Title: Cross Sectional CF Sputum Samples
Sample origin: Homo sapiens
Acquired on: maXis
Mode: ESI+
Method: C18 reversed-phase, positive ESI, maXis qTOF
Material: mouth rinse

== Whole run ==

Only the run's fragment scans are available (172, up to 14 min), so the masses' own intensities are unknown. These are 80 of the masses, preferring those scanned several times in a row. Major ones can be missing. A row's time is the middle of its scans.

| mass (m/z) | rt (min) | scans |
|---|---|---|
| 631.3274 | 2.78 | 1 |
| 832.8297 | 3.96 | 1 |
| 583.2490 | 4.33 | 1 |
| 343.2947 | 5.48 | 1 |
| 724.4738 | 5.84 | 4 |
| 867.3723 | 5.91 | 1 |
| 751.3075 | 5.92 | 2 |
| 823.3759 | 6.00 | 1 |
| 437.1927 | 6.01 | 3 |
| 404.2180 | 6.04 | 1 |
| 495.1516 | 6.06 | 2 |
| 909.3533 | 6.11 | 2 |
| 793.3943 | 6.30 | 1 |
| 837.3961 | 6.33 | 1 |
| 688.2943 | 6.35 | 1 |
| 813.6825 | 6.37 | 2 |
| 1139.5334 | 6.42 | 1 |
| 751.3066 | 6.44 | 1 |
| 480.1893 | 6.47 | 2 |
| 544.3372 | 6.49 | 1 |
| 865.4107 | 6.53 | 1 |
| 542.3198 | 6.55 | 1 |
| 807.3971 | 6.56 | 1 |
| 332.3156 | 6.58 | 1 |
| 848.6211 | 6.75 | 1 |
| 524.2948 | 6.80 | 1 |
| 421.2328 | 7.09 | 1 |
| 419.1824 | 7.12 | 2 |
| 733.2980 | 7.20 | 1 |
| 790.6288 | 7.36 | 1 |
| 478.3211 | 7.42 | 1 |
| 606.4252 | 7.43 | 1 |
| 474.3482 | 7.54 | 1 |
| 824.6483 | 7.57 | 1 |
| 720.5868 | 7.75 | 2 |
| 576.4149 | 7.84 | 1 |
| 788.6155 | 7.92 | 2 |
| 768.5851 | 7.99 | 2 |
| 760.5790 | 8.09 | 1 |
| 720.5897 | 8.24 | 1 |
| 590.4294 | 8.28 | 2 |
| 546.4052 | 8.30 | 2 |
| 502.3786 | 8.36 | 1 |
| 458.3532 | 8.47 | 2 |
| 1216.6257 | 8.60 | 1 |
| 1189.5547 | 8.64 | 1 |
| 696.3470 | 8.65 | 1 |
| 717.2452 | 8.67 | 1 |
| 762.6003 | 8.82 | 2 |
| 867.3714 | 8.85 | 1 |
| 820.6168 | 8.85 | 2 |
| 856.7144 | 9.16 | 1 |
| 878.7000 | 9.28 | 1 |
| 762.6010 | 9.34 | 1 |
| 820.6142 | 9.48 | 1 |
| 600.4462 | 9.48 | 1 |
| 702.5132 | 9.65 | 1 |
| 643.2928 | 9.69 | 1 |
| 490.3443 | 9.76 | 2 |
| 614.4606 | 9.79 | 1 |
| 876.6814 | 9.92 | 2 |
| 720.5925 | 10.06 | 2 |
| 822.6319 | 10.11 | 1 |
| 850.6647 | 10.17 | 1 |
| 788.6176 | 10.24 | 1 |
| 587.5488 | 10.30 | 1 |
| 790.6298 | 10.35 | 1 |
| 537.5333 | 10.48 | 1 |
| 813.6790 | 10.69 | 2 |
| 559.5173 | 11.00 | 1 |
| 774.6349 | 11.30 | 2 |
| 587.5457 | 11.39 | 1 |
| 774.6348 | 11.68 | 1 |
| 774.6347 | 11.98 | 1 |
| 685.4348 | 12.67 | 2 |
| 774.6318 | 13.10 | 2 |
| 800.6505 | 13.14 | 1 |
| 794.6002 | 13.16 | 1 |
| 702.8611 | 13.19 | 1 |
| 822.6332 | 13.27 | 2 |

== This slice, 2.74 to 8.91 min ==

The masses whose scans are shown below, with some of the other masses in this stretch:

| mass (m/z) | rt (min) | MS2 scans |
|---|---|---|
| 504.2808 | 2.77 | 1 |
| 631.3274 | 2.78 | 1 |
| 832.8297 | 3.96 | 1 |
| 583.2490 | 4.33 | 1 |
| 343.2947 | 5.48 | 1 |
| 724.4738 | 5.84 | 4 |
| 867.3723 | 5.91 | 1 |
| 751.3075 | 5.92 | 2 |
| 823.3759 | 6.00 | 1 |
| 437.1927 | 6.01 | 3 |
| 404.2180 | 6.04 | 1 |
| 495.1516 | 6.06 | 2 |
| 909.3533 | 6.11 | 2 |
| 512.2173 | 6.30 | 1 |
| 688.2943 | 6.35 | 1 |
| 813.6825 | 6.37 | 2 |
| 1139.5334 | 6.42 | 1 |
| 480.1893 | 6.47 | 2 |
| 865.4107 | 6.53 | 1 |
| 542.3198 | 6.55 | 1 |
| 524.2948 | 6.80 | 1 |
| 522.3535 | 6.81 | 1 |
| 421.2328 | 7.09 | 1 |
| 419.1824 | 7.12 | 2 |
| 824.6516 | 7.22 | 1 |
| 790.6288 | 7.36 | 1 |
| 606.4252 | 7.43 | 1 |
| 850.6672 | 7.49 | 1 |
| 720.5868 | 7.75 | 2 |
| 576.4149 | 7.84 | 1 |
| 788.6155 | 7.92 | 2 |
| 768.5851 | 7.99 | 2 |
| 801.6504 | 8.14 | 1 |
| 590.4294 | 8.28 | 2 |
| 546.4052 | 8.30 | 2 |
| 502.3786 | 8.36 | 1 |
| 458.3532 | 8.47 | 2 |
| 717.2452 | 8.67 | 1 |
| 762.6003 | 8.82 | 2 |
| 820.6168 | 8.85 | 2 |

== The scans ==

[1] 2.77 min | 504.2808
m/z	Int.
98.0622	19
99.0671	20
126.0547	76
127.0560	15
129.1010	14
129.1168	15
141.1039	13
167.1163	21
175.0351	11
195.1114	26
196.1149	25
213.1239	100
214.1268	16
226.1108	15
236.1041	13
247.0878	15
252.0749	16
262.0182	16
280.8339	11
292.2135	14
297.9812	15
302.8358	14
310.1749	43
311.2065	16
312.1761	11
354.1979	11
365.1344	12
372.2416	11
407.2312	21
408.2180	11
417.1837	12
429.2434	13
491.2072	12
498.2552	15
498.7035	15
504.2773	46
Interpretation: Losses from the precursor: C5H8O4 to 372.2416. Best ion formula, uncertain: C25H38N5O6+.

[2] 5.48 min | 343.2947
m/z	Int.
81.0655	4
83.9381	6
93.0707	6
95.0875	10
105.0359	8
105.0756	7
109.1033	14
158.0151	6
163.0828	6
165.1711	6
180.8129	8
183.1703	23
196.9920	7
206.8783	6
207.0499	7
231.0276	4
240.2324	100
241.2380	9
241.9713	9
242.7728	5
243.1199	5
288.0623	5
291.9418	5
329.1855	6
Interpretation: Fragments: 240.2324 C15H30NO+, 93.0707 C7H9+. Ion formula C19H39N2O3+; adduct and structure open. Class: Carboxylic acids and derivatives.

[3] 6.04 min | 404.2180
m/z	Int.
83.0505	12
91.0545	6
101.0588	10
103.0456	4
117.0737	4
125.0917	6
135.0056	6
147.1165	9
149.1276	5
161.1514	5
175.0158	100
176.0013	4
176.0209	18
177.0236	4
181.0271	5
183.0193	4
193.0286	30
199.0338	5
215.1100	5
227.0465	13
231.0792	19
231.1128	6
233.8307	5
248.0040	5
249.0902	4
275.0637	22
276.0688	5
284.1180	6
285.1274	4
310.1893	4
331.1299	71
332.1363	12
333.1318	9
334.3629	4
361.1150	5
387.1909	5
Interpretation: Fragment formulas: 331.1299 C15H24O6P+, 175.0158 C6H8O4P+. Best ion formula, uncertain: C19H35NO6P+.
Possible structures for C19H31O6P [M+NH4]+ (probability):
  16% CC(C)(C)c1ccc(OP2(=O)OCC(CO)(CO)CO2)c(C(C)(C)C)c1 (in silico)
  84% something else

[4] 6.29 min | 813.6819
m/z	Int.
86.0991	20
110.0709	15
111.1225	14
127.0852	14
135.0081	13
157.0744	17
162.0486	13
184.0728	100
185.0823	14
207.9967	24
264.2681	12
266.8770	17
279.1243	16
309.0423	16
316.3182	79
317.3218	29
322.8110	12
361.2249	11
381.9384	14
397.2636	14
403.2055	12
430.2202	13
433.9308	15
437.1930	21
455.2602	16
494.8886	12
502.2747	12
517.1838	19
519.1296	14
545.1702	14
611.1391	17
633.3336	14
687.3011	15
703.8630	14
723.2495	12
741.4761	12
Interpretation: Fragment formulas: 264.2681 C18H34N+, 157.0744 C3H14N2O3P+. [M+H]+ of SM 42:2;O2, C47H93N2O6P (rule-based lipid annotation). Only the total of carbons and double bonds is known.

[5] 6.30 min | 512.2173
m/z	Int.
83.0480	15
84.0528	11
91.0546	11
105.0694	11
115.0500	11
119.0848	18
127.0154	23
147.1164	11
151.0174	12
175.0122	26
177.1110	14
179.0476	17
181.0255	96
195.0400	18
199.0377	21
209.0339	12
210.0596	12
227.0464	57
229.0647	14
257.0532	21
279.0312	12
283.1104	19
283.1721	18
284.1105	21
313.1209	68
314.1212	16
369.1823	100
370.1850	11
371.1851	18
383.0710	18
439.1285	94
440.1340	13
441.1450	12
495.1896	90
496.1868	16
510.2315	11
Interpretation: Losses from the precursor: NH3 to 495.1896. Low-mass fragments fit 147.1164 C11H15+, 119.0848 C9H11+, 115.0500 C4H7N2O2+, 105.0694 C8H9+, 91.0546 C7H7+. Formula candidates: C25H35N3NaO5S+, score 0.15. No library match.

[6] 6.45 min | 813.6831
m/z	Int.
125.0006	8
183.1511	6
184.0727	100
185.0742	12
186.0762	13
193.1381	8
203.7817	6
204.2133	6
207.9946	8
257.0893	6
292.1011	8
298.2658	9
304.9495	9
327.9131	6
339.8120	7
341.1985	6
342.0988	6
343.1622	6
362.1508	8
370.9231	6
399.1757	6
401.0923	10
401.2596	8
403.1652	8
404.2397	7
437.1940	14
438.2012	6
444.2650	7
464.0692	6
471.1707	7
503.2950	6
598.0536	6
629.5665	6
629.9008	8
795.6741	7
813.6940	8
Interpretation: Fragment formulas: 795.6741 C47H92N2O5P+, 341.1985 C17H30N2O3P+, 257.0893 C7H18N2O6P+, 125.0006 C2H6O4P+. sphingomyelin; SM 42:2;O2; C47H93N2O6P; [M+H]+.

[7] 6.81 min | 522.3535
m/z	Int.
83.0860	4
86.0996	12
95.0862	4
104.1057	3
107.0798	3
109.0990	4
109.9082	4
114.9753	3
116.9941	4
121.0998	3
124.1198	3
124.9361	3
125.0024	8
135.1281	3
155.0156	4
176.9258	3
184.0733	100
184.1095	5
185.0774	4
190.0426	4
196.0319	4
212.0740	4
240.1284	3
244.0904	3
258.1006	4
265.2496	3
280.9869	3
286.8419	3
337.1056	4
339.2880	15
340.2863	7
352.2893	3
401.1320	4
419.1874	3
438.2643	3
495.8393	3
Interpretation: lysophosphatidylcholine; LPC 18:1; C26H52NO7P; [M+H]+. The chain is known only by its carbons and double bonds.

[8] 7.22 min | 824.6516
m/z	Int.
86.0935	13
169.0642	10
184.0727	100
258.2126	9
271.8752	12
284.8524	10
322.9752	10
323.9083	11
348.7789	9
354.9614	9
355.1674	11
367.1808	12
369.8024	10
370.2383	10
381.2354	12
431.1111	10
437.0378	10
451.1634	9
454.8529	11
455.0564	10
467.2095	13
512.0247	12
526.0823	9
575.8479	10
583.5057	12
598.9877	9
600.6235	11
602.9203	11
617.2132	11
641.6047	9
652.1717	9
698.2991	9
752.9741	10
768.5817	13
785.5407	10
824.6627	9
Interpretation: Assigned ions: 583.5057 C39H67O3+, 370.2383 C23H32NO3+. Lipid: PC O-40:4 (C48H90NO7P, [M+H]+).

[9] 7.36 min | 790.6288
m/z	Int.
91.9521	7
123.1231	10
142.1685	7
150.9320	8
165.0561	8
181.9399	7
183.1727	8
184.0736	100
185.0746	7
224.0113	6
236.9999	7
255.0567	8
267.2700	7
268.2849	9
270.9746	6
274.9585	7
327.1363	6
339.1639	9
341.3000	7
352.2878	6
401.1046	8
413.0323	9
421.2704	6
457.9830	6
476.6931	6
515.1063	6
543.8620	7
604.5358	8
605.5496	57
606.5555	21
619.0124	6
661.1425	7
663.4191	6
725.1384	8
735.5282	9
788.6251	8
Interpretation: Peaks explained: 605.5496 C39H73O4+, 421.2704 C21H42O6P+, 267.2700 C18H35O+. Level 3: PC 36:0 | C44H88NO8P | [M+H]+. Sum composition; the individual chains are not resolved.

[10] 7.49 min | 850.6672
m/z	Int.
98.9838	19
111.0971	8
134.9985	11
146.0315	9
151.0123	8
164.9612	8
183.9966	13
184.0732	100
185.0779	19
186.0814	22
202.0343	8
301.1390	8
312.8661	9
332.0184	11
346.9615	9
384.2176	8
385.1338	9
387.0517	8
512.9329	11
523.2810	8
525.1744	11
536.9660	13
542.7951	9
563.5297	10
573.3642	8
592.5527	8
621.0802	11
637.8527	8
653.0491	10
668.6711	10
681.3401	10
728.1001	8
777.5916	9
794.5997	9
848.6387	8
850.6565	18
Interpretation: Fragments: 668.6711 C46H86NO+, 384.2176 C23H30NO4+, 301.1390 C11H26O7P+, 98.9838 H4O4P+. [M+H]+ of PC O-42:5, C50H92NO7P (rule-based lipid annotation). Sum composition; the individual chains are not resolved.

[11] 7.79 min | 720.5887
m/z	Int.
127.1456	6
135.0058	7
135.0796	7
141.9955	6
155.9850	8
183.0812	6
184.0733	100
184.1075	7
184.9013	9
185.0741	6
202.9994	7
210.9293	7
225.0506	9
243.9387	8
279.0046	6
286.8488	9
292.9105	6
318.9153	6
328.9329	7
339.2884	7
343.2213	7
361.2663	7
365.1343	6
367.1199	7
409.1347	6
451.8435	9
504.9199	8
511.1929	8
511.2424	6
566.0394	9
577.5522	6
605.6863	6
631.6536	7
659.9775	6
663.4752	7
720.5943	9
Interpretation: Assigned product ions: 225.0506 C7H14O6P+, 155.9850 C5H3NO3P+. Lipid: PC O-32:0 (C40H82NO7P, [M+H]+). Only the total of carbons and double bonds is known.

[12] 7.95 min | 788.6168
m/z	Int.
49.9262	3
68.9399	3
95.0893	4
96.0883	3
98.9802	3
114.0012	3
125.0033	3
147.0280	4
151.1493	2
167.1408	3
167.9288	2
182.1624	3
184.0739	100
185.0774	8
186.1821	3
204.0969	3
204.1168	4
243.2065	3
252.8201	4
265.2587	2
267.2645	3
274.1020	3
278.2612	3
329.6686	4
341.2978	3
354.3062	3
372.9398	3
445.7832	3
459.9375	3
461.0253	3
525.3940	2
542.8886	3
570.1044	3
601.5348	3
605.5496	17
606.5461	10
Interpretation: Fragments: 606.5461 C38H72NO4+, 605.5496 C39H73O4+. [M+H]+ of PC 36:1, C44H86NO8P (rule-based lipid annotation). Sum composition; the individual chains are not resolved.

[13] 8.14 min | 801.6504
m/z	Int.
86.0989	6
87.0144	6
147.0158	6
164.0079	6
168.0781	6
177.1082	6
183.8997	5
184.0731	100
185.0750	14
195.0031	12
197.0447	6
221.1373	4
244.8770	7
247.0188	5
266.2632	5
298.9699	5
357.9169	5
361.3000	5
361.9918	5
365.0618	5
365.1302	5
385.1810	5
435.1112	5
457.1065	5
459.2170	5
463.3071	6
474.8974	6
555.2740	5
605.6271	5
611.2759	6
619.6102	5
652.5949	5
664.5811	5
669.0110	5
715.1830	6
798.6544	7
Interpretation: A weak lead: PC O-38:2, C46H90NO7P, [M+H]+. The selected precursor is its M+1 isotope peak.

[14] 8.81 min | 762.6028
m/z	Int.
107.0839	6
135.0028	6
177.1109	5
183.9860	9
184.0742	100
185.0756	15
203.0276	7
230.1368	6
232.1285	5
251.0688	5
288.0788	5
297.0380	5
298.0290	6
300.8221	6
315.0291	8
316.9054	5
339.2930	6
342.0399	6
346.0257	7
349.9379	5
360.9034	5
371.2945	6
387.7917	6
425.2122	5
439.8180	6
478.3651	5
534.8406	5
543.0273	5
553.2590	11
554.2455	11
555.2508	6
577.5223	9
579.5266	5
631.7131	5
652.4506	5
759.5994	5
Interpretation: phosphatidylcholine; PC 34:0; C42H84NO8P; [M+H]+. Only the total of carbons and double bonds is known.

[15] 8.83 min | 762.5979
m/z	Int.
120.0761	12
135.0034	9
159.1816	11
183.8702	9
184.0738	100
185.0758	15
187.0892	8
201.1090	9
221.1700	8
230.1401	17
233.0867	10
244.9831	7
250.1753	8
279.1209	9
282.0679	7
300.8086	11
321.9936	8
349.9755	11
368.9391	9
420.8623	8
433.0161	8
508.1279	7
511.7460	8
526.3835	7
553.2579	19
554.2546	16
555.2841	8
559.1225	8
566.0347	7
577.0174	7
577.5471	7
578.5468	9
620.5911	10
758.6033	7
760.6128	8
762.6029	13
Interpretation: Peaks explained: 578.5468 C37H72NO3+, 526.3835 C26H57NO7P+, 279.1209 C15H19O5+, 230.1401 C11H20NO4+. Fragments are those of a phosphatidylcholine. Mass fits PC 34:0, C42H84NO8P, as [M+H]+.

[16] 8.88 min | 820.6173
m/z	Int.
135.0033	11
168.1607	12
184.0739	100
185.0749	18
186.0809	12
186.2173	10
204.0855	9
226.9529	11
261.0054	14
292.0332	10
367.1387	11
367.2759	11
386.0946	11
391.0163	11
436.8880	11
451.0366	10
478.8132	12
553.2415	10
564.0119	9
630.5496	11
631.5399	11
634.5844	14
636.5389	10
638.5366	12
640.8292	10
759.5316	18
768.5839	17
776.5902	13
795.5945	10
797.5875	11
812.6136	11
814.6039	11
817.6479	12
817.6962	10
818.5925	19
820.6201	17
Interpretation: Assigned ions: 776.5902 C46H83NO6P+, 631.5399 C37H76O5P+. Level 3: PC O-40:6 | C48H86NO7P | [M+H]+.

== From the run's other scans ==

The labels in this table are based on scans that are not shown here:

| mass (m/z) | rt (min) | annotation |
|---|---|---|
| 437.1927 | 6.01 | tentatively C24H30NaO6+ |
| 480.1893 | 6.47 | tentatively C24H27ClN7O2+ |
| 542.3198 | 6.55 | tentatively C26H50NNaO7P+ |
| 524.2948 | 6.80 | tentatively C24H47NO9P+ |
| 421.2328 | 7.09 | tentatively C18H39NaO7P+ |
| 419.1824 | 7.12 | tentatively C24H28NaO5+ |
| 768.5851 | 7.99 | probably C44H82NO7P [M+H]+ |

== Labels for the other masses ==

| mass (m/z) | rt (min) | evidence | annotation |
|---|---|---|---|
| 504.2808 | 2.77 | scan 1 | tentatively C25H38N5O6+ |
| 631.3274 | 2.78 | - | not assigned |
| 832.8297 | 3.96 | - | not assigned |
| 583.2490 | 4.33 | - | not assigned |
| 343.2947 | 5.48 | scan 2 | C19H39N2O3+ |
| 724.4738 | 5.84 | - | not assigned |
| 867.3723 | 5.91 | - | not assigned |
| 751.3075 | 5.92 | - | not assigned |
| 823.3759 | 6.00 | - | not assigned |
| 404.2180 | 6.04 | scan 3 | tentatively C19H35NO6P+ |
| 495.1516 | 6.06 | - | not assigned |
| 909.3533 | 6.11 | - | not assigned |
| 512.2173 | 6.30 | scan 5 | not assigned |
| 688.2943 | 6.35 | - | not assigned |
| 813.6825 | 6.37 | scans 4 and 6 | SM 42:2;O2, C47H93N2O6P [M+H]+ |
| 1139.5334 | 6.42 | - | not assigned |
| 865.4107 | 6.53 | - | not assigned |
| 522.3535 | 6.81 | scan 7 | LPC 18:1, C26H52NO7P [M+H]+ |
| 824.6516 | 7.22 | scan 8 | PC O-40:4, C48H90NO7P [M+H]+ |
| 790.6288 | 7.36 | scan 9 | PC 36:0, C44H88NO8P [M+H]+ |
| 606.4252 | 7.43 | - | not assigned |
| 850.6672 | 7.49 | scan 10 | PC O-42:5, C50H92NO7P [M+H]+ |
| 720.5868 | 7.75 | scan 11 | PC O-32:0, C40H82NO7P [M+H]+ |
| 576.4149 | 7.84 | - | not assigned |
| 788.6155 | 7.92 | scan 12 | PC 36:1, C44H86NO8P [M+H]+ |
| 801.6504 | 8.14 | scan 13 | perhaps an isotope peak of C46H91NO7P+ |
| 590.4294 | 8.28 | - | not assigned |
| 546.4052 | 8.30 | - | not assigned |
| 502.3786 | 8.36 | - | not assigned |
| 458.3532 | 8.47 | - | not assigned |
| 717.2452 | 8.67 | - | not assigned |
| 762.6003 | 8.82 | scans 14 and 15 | PC 34:0, C42H84NO8P [M+H]+ |
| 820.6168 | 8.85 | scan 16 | PC O-40:6, C48H86NO7P [M+H]+ |